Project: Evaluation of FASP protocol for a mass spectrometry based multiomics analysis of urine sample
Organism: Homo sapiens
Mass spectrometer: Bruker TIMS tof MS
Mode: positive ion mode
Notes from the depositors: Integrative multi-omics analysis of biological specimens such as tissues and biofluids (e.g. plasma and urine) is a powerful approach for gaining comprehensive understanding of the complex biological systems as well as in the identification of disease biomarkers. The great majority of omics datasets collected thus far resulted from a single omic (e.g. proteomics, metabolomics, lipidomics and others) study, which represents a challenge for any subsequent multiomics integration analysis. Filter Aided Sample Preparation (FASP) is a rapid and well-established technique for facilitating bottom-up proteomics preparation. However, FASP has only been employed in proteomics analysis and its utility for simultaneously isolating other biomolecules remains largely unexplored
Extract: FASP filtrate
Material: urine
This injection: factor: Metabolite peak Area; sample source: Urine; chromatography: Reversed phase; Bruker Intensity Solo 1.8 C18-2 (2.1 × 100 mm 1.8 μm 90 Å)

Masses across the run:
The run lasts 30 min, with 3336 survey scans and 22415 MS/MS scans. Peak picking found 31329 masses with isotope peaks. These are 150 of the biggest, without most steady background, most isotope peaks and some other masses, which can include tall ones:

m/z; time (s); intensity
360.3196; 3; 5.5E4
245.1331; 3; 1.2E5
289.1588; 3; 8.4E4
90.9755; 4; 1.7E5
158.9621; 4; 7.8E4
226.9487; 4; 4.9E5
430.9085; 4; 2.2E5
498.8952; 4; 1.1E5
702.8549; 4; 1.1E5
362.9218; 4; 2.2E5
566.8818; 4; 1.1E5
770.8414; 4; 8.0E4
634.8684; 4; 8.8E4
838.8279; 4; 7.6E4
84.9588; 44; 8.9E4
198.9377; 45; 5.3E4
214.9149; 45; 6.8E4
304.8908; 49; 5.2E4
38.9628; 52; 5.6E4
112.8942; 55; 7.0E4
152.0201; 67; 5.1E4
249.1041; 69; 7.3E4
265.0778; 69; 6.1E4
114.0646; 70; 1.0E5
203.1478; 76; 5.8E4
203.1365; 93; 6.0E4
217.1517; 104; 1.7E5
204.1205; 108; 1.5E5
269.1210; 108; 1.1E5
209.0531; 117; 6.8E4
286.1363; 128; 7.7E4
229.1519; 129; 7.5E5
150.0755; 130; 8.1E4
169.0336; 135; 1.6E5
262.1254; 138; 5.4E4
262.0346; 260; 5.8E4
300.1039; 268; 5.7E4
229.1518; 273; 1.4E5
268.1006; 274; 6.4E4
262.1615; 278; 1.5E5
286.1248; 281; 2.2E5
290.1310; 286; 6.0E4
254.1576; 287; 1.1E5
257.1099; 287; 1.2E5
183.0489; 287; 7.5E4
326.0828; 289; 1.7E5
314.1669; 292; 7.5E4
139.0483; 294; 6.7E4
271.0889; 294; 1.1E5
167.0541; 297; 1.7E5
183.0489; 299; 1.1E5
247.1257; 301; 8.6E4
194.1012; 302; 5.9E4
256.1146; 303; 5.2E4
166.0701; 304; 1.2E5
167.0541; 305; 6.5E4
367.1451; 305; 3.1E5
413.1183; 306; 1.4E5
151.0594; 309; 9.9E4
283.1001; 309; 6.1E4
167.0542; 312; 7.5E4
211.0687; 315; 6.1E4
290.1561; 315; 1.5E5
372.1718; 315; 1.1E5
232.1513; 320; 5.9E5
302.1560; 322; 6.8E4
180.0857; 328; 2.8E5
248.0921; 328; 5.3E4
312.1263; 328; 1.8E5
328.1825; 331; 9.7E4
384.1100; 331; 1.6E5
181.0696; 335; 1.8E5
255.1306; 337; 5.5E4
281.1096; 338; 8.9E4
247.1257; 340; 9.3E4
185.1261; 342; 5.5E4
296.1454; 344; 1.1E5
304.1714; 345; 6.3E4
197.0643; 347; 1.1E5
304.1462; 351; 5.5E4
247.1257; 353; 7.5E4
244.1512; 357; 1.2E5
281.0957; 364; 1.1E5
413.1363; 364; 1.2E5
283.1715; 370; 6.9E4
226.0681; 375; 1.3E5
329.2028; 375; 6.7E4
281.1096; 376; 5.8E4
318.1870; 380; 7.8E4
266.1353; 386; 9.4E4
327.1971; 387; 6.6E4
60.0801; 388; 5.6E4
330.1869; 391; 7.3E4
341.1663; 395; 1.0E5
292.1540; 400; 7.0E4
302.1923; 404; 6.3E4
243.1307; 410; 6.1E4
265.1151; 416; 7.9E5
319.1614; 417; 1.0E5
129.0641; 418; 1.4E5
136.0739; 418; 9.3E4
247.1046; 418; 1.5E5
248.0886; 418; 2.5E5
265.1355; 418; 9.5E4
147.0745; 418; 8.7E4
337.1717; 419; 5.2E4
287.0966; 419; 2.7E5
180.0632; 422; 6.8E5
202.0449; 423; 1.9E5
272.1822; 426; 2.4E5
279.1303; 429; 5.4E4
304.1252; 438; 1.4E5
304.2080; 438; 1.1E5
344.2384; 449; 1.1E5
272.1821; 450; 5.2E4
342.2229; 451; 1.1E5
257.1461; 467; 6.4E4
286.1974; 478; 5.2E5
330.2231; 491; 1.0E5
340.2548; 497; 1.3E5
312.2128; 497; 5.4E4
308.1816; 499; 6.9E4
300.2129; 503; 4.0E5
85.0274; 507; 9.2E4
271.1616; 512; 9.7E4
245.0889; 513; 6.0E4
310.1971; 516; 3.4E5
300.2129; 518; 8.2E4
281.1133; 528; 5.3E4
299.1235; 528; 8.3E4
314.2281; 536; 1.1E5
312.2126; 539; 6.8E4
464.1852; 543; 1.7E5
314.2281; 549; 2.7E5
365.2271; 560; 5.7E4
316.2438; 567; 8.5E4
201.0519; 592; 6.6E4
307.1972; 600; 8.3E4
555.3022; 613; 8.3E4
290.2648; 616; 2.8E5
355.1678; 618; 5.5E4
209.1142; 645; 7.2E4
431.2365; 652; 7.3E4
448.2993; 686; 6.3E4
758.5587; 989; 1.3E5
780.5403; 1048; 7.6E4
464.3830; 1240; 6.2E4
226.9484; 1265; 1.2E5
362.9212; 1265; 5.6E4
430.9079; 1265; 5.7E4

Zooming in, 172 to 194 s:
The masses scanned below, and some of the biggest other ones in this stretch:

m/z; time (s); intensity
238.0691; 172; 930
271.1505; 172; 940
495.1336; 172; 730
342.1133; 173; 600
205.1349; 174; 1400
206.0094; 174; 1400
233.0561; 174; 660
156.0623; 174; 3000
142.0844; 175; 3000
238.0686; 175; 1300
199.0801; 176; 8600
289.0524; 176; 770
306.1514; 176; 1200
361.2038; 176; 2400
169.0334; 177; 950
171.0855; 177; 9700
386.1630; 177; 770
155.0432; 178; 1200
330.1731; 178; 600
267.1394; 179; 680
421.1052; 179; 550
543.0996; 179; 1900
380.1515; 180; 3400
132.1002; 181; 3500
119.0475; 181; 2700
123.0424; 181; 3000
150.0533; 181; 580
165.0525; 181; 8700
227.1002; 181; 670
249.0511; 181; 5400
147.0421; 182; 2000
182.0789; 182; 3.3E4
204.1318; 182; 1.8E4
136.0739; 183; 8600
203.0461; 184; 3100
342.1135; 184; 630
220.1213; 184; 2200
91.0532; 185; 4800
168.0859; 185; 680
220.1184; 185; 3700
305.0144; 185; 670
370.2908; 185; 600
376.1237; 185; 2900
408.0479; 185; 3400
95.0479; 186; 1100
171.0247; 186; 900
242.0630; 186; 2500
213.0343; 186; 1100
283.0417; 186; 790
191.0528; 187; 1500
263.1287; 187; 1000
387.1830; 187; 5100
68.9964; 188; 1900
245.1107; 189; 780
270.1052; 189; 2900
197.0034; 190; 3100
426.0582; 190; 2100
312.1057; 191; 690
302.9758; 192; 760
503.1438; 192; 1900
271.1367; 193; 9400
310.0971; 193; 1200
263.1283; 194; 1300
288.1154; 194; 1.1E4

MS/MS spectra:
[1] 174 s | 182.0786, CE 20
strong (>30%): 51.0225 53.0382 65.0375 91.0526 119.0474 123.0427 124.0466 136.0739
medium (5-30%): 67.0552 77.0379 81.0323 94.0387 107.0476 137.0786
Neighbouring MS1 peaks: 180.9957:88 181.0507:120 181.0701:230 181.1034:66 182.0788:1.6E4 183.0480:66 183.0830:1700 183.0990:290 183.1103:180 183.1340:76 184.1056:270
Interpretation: The ion is C9H12NO3+. This scan alone may not settle the call.
Peaks:
  m/z 51.0225 C4H3+
  m/z 53.0382 C4H5+
  m/z 65.0375 C5H5+
  m/z 67.0552 C5H7+
  m/z 77.0379 C6H5+
  m/z 81.0323 C5H5O+
  m/z 91.0526 C7H7+ (C2H5NO3 lost)
  m/z 107.0476 C7H7O+ (C2H5NO2 lost)
  m/z 119.0474 C8H7O+ (CH5NO2 lost)
  m/z 123.0427 C7H7O2+ (C2H5NO lost)
  m/z 136.0739 C8H10NO+ (CH2O2 lost)

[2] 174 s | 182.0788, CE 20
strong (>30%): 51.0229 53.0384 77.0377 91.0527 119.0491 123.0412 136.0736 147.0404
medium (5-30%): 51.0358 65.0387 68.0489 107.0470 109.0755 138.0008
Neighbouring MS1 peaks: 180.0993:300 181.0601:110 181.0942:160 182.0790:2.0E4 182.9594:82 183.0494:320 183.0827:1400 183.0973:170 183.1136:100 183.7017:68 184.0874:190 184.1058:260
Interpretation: C9H12NO3+; most likely C9H11NO3 as [M+H]+. No structure assigned.
Chance of each structure for C9H11NO3 [M+H]+:
  34% Tyrosine, NC(Cc1ccc(O)cc1)C(=O)O
  4% o-Tyrosine, NC(Cc1ccccc1O)C(=O)O
  4% 3-Hydroxyphenylalanine, NC(Cc1cccc(O)c1)C(=O)O
  58% something else
Peaks:
  m/z 51.0229 C4H3+
  m/z 53.0384 C4H5+
  m/z 65.0387 C5H5+
  m/z 68.0489 C4H6N+
  m/z 77.0377 C6H5+
  m/z 91.0527 C7H7+ (C2H5NO3 lost)
  m/z 107.0470 C7H7O+ (C2H5NO2 lost)
  m/z 119.0491 C8H7O+ (CH5NO2 lost)
  m/z 136.0736 C8H10NO+ (CH2O2 lost)

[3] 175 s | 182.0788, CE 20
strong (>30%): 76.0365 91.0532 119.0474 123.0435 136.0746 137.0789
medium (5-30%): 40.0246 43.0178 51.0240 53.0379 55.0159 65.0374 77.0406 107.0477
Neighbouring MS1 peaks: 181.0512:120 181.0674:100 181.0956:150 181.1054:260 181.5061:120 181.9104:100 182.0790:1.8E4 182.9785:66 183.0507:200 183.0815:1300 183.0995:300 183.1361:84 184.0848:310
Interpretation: Likely Tyrosine, NC(Cc1ccc(O)cc1)C(=O)O (C9H11NO3, [M+H]+). Class: Carboxylic acids and derivatives.
Chance of each structure for C9H11NO3 [M+H]+:
  86% Tyrosine, NC(Cc1ccc(O)cc1)C(=O)O
  14% something else
Peaks:
  m/z 43.0178 C2H3O+
  m/z 51.0240 C4H3+
  m/z 53.0379 C4H5+
  m/z 55.0159 C3H3O+
  m/z 65.0374 C5H5+
  m/z 91.0532 C7H7+ benzyl/tropylium
  m/z 107.0477 C7H7O+ hydroxybenzyl
  m/z 119.0474 C8H7O+ (CH5NO2 lost)
  m/z 123.0435 C7H7O2+ (C2H5NO lost)
  m/z 136.0746 C8H10NO+ tyrosine immonium

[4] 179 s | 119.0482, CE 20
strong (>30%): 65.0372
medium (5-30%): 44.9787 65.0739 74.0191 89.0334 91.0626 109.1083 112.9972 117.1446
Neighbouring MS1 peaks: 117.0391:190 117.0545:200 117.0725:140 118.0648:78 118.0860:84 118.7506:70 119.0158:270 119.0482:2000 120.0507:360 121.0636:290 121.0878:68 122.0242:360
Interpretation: Elutes with scan 3, whose fragments include this mass, so it may be a piece formed before the scan. Without that clue: C8H7O+; most likely C8H6O as [M+H]+. No structure assigned. Some main peaks are unassigned, so the spectrum may be mixed.

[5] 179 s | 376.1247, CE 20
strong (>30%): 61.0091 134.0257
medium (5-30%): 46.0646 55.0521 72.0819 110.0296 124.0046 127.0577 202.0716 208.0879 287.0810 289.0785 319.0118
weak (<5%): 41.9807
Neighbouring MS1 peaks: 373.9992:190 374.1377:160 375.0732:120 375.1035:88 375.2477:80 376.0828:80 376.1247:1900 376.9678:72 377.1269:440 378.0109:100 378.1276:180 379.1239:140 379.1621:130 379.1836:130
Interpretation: By mass alone: 72.0819 C4H10N+, 55.0521 C4H7+, 46.0646 C2H8N+.

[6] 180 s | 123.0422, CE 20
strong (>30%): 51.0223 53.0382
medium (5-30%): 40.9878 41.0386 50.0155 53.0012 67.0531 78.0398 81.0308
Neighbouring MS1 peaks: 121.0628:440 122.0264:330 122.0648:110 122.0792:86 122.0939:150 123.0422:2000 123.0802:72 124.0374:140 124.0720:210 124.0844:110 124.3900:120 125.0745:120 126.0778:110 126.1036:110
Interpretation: The ion is C7H7O2+.
Peaks:
  m/z 41.0386 C3H5+ (C4H2O2 lost)
  m/z 51.0223 C4H3+ (C3H4O2 lost)
  m/z 53.0012 C3HO+ (C4H6O lost)
  m/z 53.0382 C4H5+ (C3H2O2 lost)
  m/z 67.0531 C5H7+ (C2O2 lost)

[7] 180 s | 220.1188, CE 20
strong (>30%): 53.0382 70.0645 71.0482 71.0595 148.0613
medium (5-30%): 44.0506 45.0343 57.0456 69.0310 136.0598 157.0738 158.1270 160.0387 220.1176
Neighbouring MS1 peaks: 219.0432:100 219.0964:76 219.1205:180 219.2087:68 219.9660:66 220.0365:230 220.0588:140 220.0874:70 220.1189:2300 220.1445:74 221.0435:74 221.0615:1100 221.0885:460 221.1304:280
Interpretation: Candidate ion formulas, none certain: C10H14N5O+, score 0.61. Assuming C10H14N5O+: peaks explained: 148.0613 C6H6N5+, 136.0598 C5H6N5+, 71.0595 C3H7N2+, 71.0482 C4H7O+, 70.0645 C4H8N+, 57.0456 C2H5N2+, 53.0382 C4H5+, 45.0343 C2H5O+, 44.0506 C2H6N+.

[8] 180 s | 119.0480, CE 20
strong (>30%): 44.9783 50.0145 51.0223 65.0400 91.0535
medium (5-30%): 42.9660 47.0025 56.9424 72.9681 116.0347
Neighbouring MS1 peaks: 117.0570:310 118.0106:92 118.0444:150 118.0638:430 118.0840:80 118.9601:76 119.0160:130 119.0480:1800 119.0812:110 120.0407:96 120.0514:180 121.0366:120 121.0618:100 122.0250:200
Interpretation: Elutes with scan 3, which has this ion among its fragments, so it may be a piece formed before the scan. Without that clue: C8H7O+; most likely C8H6O as [M+H]+. No structure assigned.
Chance of each structure for C8H6O [M+H]+:
  26% Benzofuran, c1ccc2occc2c1
  3% 4-but-3-en-1-ynoxybut-1-en-3-yne, C=CC#COC#CC=C
  3% 6-methylcyclohexa-1,5-dien-3-yne-1-carbaldehyde, Cc1cc#ccc1C=O
  68% something else
Peaks:
  m/z 51.0223 C4H3+ (C4H4O lost)
  m/z 65.0400 C5H5+ (C3H2O lost)
  m/z 91.0535 C7H7+ (CO lost)

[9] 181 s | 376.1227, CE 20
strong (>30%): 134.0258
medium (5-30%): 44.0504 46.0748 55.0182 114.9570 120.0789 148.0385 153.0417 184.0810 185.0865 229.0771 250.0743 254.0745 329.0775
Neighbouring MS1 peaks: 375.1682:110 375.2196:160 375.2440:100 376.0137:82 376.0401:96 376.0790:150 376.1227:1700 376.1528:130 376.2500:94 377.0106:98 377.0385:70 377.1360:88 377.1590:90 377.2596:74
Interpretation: By mass alone: 55.0182 C3H3O+, 44.0504 C2H6N+.

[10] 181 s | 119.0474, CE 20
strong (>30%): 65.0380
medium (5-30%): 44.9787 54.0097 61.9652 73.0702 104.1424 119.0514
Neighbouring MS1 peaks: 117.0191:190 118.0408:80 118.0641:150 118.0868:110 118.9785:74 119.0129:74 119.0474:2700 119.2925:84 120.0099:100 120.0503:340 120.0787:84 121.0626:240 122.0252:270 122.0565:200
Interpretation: Elutes with scan 3, whose fragments include this mass, so it may be a piece formed before the scan. Going by this scan only: Ion formula probably C8H7O+. This scan alone may not settle the call.
Chance of each structure:
  8% Phenylacetic acid, O=C(O)Cc1ccccc1 as [M+H-H2O]+
  5% Benzofuran, c1ccc2occc2c1 as [M+H]+
  87% something else
Peaks:
  m/z 65.0380 C5H5+ (C3H2O lost)

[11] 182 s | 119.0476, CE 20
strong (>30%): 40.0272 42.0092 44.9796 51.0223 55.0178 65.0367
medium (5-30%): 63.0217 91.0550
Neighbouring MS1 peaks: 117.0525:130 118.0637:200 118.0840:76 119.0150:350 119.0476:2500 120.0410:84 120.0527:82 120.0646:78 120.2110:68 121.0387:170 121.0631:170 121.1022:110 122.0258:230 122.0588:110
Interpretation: Elutes with scan 3, which has this ion among its fragments, so it may be a piece broken off in the ion source. Without that clue: Ion formula probably C8H7O+. This scan alone may not settle the call.
Chance of each structure for C8H6O [M+H]+:
  35% Benzofuran, c1ccc2occc2c1
  3% 4-but-3-en-1-ynoxybut-1-en-3-yne, C=CC#COC#CC=C
  3% 6-methylcyclohexa-1,5-dien-3-yne-1-carbaldehyde, Cc1cc#ccc1C=O
  59% something else
Peaks:
  m/z 51.0223 C4H3+ (C4H4O lost)
  m/z 55.0178 C3H3O+ (C5H4 lost)
  m/z 63.0217 C5H3+ (C3H4O lost)
  m/z 65.0367 C5H5+ (C3H2O lost)
  m/z 91.0550 C7H7+ (CO lost)

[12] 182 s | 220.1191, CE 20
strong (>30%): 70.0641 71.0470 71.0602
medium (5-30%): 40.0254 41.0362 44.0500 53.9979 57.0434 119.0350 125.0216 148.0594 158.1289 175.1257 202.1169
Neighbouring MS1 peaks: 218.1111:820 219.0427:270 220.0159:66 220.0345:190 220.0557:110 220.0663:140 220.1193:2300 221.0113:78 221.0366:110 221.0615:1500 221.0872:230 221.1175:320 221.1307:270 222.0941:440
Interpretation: By mass alone: 71.0602 C3H7N2+, 70.0641 C4H8N+, 57.0434 C2H5N2+, 44.0500 C2H6N+. Possible markers: 70.0641 (proline immonium). Candidate ion formulas, none certain: C10H14N5O+, score 0.30.

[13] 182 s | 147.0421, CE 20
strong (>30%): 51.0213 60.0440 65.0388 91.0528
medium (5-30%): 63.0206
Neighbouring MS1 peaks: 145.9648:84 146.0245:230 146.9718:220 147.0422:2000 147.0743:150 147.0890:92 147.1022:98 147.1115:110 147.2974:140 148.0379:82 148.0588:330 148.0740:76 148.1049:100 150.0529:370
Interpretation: The ion is C9H7O2+.
Peaks:
  m/z 51.0213 C4H3+ (C5H4O2 lost)
  m/z 65.0388 C5H5+ (C4H2O2 lost)
  m/z 91.0528 C7H7+ (C2O2 lost)

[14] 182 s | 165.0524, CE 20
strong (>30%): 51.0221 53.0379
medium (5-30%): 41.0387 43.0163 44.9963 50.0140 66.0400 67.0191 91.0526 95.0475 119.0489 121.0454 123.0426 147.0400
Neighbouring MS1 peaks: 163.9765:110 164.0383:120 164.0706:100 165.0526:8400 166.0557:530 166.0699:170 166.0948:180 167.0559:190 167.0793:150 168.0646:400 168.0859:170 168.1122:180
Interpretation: Appears at about the same time as scan 3, and together they fit one molecule, C9H11NO3, as [M+H]+ there and [M+H-NH3]+ here. So this ion is probably C9H9O3+.
Peaks:
  m/z 41.0387 C3H5+
  m/z 43.0163 C2H3O+
  m/z 44.9963 CHO2+
  m/z 51.0221 C4H3+
  m/z 53.0379 C4H5+
  m/z 67.0191 C4H3O+ (C5H6O2 lost)
  m/z 91.0526 C7H7+ (C2H2O3 lost)
  m/z 95.0475 C6H7O+ (C3H2O2 lost)
  m/z 119.0489 C8H7O+ (CH2O2 lost)
  m/z 123.0426 C7H7O2+ (C2H2O lost)

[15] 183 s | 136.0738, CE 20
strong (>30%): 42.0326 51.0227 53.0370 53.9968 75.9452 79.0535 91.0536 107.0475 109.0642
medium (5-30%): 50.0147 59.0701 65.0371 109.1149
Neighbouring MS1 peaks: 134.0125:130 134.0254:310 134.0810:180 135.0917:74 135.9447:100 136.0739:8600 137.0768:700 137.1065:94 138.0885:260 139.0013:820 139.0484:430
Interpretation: Elutes with scan 3, which has this ion among its fragments, so it may be a piece formed before the scan. Without that clue: Ion formula probably C8H10NO+.
Peaks:
  m/z 42.0326 C2H4N+ (C6H6O lost)
  m/z 51.0227 C4H3+ (C4H7NO lost)
  m/z 53.0370 C4H5+ (C4H5NO lost)
  m/z 53.9968 C2NO+ (C6H10 lost)
  m/z 65.0371 C5H5+ (C3H5NO lost)
  m/z 79.0535 C6H7+ (C2H3NO lost)
  m/z 91.0536 C7H7+ (CH3NO lost)
  m/z 107.0475 C7H7O+ (CH3N lost)
  m/z 109.0642 C7H9O+ (HCN lost)

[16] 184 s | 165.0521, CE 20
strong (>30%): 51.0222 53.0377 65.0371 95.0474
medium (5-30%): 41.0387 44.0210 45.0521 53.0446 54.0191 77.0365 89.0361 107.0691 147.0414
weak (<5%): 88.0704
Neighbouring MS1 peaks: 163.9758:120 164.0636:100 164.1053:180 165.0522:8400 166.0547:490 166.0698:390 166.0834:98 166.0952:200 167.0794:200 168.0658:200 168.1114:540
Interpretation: Appears at about the same time as scan 3, and together they fit one molecule, C9H11NO3, as [M+H]+ there and [M+H-NH3]+ here. That would make the ion C9H9O3+.
Peaks:
  m/z 41.0387 C3H5+
  m/z 51.0222 C4H3+
  m/z 53.0377 C4H5+
  m/z 65.0371 C5H5+
  m/z 77.0365 C6H5+ (C3H4O3 lost)
  m/z 95.0474 C6H7O+ (C3H2O2 lost)
  m/z 147.0414 C9H7O2+ (H2O lost)

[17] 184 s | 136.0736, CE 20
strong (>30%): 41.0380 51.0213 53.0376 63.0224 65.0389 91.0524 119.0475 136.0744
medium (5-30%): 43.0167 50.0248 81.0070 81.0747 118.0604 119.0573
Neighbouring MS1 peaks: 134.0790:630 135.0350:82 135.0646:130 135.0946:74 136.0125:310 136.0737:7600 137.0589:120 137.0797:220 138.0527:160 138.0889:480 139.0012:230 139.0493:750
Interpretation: Elutes with scan 3, whose fragments include this mass, so it may be a piece formed before the scan. Without that clue: The ion is C8H10NO+.
Peaks:
  m/z 41.0380 C3H5+ (C5H5NO lost)
  m/z 43.0167 C2H3O+ (C6H7N lost)
  m/z 51.0213 C4H3+ (C4H7NO lost)
  m/z 53.0376 C4H5+ (C4H5NO lost)
  m/z 63.0224 C5H3+ (C3H7NO lost)
  m/z 65.0389 C5H5+ (C3H5NO lost)
  m/z 91.0524 C7H7+ (CH3NO lost)
  m/z 119.0475 C8H7O+ (NH3 lost)
  m/z 136.0744 precursor

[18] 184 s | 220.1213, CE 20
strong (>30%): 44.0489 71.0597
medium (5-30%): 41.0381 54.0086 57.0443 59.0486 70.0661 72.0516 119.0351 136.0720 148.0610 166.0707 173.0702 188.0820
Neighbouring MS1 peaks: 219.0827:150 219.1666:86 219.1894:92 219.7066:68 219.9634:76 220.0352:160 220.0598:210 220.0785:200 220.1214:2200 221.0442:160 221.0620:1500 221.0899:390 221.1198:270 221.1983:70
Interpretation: By mass alone: 71.0597 C3H7N2+, 70.0661 C4H8N+, 59.0486 C3H7O+, 57.0443 C2H5N2+, 44.0489 C2H6N+, 41.0381 C3H5+. Possible markers: 70.0661 (proline immonium).

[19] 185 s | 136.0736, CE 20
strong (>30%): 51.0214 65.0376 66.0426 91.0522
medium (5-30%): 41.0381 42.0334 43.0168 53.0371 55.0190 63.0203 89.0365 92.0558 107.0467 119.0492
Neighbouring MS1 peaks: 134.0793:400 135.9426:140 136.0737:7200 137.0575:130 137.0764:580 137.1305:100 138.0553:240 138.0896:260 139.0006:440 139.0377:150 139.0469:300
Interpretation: Elutes with scan 3, which has this ion among its fragments, so it may be a piece formed before the scan. Going by this scan only: The ion is C8H10NO+.
Peaks:
  m/z 41.0381 C3H5+ (C5H5NO lost)
  m/z 42.0334 C2H4N+ (C6H6O lost)
  m/z 43.0168 C2H3O+ (C6H7N lost)
  m/z 51.0214 C4H3+ (C4H7NO lost)
  m/z 53.0371 C4H5+ (C4H5NO lost)
  m/z 55.0190 C3H3O+ (C5H7N lost)
  m/z 65.0376 C5H5+ (C3H5NO lost)
  m/z 89.0365 C7H5+ (CH5NO lost)
  m/z 91.0522 C7H7+ (CH3NO lost)
  m/z 107.0467 C7H7O+ (CH3N lost)
  m/z 119.0492 C8H7O+ (NH3 lost)

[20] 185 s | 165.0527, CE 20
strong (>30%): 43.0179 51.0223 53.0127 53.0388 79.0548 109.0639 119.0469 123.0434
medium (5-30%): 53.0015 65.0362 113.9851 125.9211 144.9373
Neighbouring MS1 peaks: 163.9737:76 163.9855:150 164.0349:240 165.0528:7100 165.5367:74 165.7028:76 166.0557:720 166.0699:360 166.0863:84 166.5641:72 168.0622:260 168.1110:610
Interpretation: Elutes with scan 3, and together they fit one molecule, C9H11NO3, as [M+H]+ there and [M+H-NH3]+ here. That would make the ion C9H9O3+.
Peaks:
  m/z 43.0179 C2H3O+
  m/z 51.0223 C4H3+
  m/z 53.0015 C3HO+
  m/z 53.0388 C4H5+
  m/z 79.0548 C6H7+ (C3H2O3 lost)
  m/z 109.0639 C7H9O+ (C2O2 lost)
  m/z 119.0469 C8H7O+ (CH2O2 lost)
  m/z 123.0434 C7H7O2+ (C2H2O lost)

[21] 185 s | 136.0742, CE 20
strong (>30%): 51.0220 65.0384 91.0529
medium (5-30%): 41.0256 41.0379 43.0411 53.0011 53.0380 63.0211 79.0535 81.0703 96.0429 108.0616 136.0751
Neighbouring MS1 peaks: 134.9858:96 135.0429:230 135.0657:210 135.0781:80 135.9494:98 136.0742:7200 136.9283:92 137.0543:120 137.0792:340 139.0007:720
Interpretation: Elutes with scan 3, whose fragments include this mass, so it may be a piece broken off in the ion source. Going by this scan only: The ion is C8H10NO+.
Peaks:
  m/z 41.0379 C3H5+ (C5H5NO lost)
  m/z 51.0220 C4H3+ (C4H7NO lost)
  m/z 53.0011 C3HO+ (C5H9N lost)
  m/z 53.0380 C4H5+ (C4H5NO lost)
  m/z 63.0211 C5H3+ (C3H7NO lost)
  m/z 65.0384 C5H5+ (C3H5NO lost)
  m/z 79.0535 C6H7+ (C2H3NO lost)
  m/z 81.0703 C6H9+ (C2HNO lost)
  m/z 91.0529 C7H7+ (CH3NO lost)
  m/z 96.0429 C5H6NO+ (C3H4 lost)
  m/z 136.0751 precursor

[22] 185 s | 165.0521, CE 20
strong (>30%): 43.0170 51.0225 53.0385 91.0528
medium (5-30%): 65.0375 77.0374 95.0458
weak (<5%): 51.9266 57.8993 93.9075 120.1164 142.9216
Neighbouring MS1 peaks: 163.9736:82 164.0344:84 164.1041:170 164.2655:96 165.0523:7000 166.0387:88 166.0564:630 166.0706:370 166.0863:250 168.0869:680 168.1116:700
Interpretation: Elutes with scan 3, and together they fit one molecule, C9H11NO3, as [M+H]+ there and [M+H-NH3]+ here. So this ion is probably C9H9O3+.
Peaks:
  m/z 43.0170 C2H3O+
  m/z 51.0225 C4H3+
  m/z 53.0385 C4H5+
  m/z 65.0375 C5H5+
  m/z 77.0374 C6H5+ (C3H4O3 lost)
  m/z 91.0528 C7H7+ (C2H2O3 lost)

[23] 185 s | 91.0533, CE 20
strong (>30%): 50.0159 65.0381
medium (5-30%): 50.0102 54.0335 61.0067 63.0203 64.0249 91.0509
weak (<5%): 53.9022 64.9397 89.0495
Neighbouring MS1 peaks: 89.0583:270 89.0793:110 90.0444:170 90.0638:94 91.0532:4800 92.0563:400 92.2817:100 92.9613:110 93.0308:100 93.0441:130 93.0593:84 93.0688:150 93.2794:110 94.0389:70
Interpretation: The ion is C7H7+. This scan alone may not settle the call.
Peaks:
  m/z 65.0381 C5H5+ (C2H2 lost)

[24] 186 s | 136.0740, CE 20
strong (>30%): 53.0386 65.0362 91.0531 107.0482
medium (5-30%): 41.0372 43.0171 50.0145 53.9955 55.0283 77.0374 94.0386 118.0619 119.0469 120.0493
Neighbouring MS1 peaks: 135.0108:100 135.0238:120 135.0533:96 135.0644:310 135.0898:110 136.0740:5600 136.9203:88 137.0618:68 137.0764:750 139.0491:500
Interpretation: Comes out with scan 3, which has this ion among its fragments, so it may be a piece broken off in the ion source. From this scan alone: The ion is C8H10NO+.
Peaks:
  m/z 41.0372 C3H5+ (C5H5NO lost)
  m/z 43.0171 C2H3O+ (C6H7N lost)
  m/z 53.0386 C4H5+ (C4H5NO lost)
  m/z 53.9955 C2NO+ (C6H10 lost)
  m/z 77.0374 C6H5+ (C2H5NO lost)
  m/z 91.0531 C7H7+ (CH3NO lost)
  m/z 107.0482 C7H7O+ (CH3N lost)
  m/z 119.0469 C8H7O+ (NH3 lost)

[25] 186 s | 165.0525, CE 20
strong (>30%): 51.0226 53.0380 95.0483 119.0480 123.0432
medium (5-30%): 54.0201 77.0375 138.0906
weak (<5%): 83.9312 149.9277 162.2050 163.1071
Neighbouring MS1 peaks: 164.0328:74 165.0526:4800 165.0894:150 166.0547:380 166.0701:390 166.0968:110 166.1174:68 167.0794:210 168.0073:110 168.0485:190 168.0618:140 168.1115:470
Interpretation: Elutes with scan 3, and the two masses fit one molecule, C9H11NO3, as [M+H]+ there and [M+H-NH3]+ here. So this ion is probably C9H9O3+.
Peaks:
  m/z 51.0226 C4H3+
  m/z 53.0380 C4H5+
  m/z 77.0375 C6H5+ (C3H4O3 lost)
  m/z 95.0483 C6H7O+ (C3H2O2 lost)
  m/z 119.0480 C8H7O+ (CH2O2 lost)
  m/z 123.0432 C7H7O2+ (C2H2O lost)

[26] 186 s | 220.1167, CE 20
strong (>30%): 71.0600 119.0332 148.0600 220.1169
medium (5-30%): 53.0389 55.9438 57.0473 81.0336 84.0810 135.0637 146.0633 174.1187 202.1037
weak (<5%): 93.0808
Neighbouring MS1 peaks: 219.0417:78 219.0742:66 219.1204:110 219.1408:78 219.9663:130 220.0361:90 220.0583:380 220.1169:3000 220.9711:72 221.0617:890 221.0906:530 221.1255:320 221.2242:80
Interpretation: By mass alone: 84.0810 C5H10N+, 71.0600 C3H7N2+, 53.0389 C4H5+. Possible markers: 84.0810 (lysine or pipecolate immonium). Candidate ion formulas, none certain: C10H14N5O+, score 0.09.

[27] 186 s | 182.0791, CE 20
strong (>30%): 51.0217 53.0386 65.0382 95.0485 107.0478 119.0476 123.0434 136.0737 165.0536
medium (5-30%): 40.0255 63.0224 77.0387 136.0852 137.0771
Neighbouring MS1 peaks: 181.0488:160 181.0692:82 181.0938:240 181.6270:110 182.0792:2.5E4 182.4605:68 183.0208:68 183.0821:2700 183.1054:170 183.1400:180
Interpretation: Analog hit: Metyrosine | CC(N)(Cc1ccc(O)cc1)C(=O)O | [M+H]+ | delta -14.0157 | -CH2. (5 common, 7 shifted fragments) Formula C9H11NO3, [M+H]+. Treat the relationship as a lead only.
Peaks:
  m/z 51.0217 C4H3+
  m/z 53.0386 C4H5+
  m/z 63.0224 C5H3+
  m/z 65.0382 C5H5+
  m/z 77.0387 C6H5+
  m/z 95.0485 C6H7O+ (C3H5NO2 lost)
  m/z 107.0478 C7H7O+ (C2H5NO2 lost)
  m/z 119.0476 C8H7O+ (CH5NO2 lost)
  m/z 123.0434 C7H7O2+ (C2H5NO lost)
  m/z 136.0737 C8H10NO+ (CH2O2 lost)
  m/z 165.0536 C9H9O3+ (NH3 lost)

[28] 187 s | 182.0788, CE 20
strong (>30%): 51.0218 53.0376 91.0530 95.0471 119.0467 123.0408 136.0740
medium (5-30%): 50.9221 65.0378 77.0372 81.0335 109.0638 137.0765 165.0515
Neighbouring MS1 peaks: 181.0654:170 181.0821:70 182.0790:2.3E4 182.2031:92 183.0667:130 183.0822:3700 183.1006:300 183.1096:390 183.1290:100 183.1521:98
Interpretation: The ion is C9H12NO3+. Class: Carboxylic acids and derivatives.
Peaks:
  m/z 51.0218 C4H3+
  m/z 53.0376 C4H5+
  m/z 65.0378 C5H5+
  m/z 77.0372 C6H5+
  m/z 81.0335 C5H5O+
  m/z 91.0530 C7H7+ (C2H5NO3 lost)
  m/z 95.0471 C6H7O+ (C3H5NO2 lost)
  m/z 109.0638 C7H9O+ (C2H3NO2 lost)
  m/z 119.0467 C8H7O+ (CH5NO2 lost)
  m/z 136.0740 C8H10NO+ (CH2O2 lost)

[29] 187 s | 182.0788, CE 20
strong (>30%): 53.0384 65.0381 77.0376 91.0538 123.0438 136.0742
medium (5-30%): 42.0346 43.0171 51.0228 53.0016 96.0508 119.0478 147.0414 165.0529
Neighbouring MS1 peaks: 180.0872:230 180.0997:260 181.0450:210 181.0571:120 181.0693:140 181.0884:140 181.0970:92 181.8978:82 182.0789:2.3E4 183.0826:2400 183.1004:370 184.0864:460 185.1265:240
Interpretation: Ion formula probably C9H12NO3+.
Peaks:
  m/z 42.0346 C2H4N+
  m/z 43.0171 C2H3O+
  m/z 51.0228 C4H3+
  m/z 53.0016 C3HO+
  m/z 53.0384 C4H5+
  m/z 65.0381 C5H5+
  m/z 77.0376 C6H5+
  m/z 91.0538 C7H7+ (C2H5NO3 lost)
  m/z 119.0478 C8H7O+ (CH5NO2 lost)
  m/z 123.0438 C7H7O2+ (C2H5NO lost)
  m/z 136.0742 C8H10NO+ (CH2O2 lost)
  m/z 165.0529 C9H9O3+ (NH3 lost)

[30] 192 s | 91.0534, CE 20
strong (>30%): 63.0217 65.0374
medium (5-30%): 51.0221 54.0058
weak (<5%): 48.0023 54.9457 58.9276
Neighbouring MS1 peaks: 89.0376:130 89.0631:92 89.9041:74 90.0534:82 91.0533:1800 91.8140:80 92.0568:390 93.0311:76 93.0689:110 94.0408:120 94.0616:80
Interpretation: The ion is C7H7+.
Peaks:
  m/z 51.0221 C4H3+ (C3H4 lost)
  m/z 63.0217 C5H3+ (C2H4 lost)
  m/z 65.0374 C5H5+ (C2H2 lost)

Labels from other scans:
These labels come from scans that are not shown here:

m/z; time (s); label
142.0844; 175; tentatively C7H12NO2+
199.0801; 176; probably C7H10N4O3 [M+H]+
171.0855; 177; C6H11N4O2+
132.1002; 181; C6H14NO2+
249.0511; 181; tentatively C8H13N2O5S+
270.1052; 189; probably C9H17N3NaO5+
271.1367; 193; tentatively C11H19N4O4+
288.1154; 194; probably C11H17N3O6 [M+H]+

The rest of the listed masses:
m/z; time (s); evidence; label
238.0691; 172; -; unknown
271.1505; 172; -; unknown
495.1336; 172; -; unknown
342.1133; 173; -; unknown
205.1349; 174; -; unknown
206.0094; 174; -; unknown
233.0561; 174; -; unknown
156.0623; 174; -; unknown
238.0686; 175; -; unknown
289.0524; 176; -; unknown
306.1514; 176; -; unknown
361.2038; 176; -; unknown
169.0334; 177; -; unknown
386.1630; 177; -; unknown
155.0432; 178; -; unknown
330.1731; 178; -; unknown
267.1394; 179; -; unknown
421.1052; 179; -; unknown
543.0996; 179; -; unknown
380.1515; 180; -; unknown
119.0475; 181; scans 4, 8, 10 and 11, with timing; C8H7O+, probably an in-source fragment of the molecule that gives 182.0789 (likely Tyrosine)
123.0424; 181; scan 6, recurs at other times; C7H7O2+ (perhaps background, or a peak's tail)
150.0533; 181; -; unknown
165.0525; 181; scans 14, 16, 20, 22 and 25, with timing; probably [M+H-NH3]+ of the molecule that gives 182.0789 (likely Tyrosine)
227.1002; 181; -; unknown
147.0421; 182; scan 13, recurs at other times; C9H7O2+ (perhaps background, or a peak's tail)
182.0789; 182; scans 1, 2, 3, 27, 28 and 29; likely Tyrosine, C9H11NO3 [M+H]+
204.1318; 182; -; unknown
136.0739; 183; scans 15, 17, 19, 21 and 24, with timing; C8H10NO+, probably an in-source fragment of the molecule that gives 182.0789 (likely Tyrosine)
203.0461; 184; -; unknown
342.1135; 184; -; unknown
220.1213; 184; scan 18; unknown
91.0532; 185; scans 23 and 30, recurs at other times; probably C7H7+ (perhaps background, or a peak's tail)
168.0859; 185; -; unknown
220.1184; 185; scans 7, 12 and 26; unknown
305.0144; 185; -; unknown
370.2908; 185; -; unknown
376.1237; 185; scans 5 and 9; unknown
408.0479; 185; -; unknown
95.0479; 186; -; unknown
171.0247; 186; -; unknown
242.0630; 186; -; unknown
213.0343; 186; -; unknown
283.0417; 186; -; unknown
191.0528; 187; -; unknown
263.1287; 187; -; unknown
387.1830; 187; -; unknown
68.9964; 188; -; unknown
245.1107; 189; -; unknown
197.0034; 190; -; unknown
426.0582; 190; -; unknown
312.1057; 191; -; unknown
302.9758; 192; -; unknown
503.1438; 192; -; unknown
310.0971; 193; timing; probably [M+Na]+ of the molecule that gives 288.1154 (C11H17N3O6)
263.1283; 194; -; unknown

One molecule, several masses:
- At 182 s, 4 masses probably come from one molecule, likely Tyrosine (C9H11NO3): 182.0789 [M+H]+, 165.0525 [M+H-NH3]+, 119.0475 fragment and 136.0739 fragment.
- At 194 s, 2 masses probably come from one molecule, C11H17N3O6: 288.1154 [M+H]+ and 310.0971 [M+Na]+.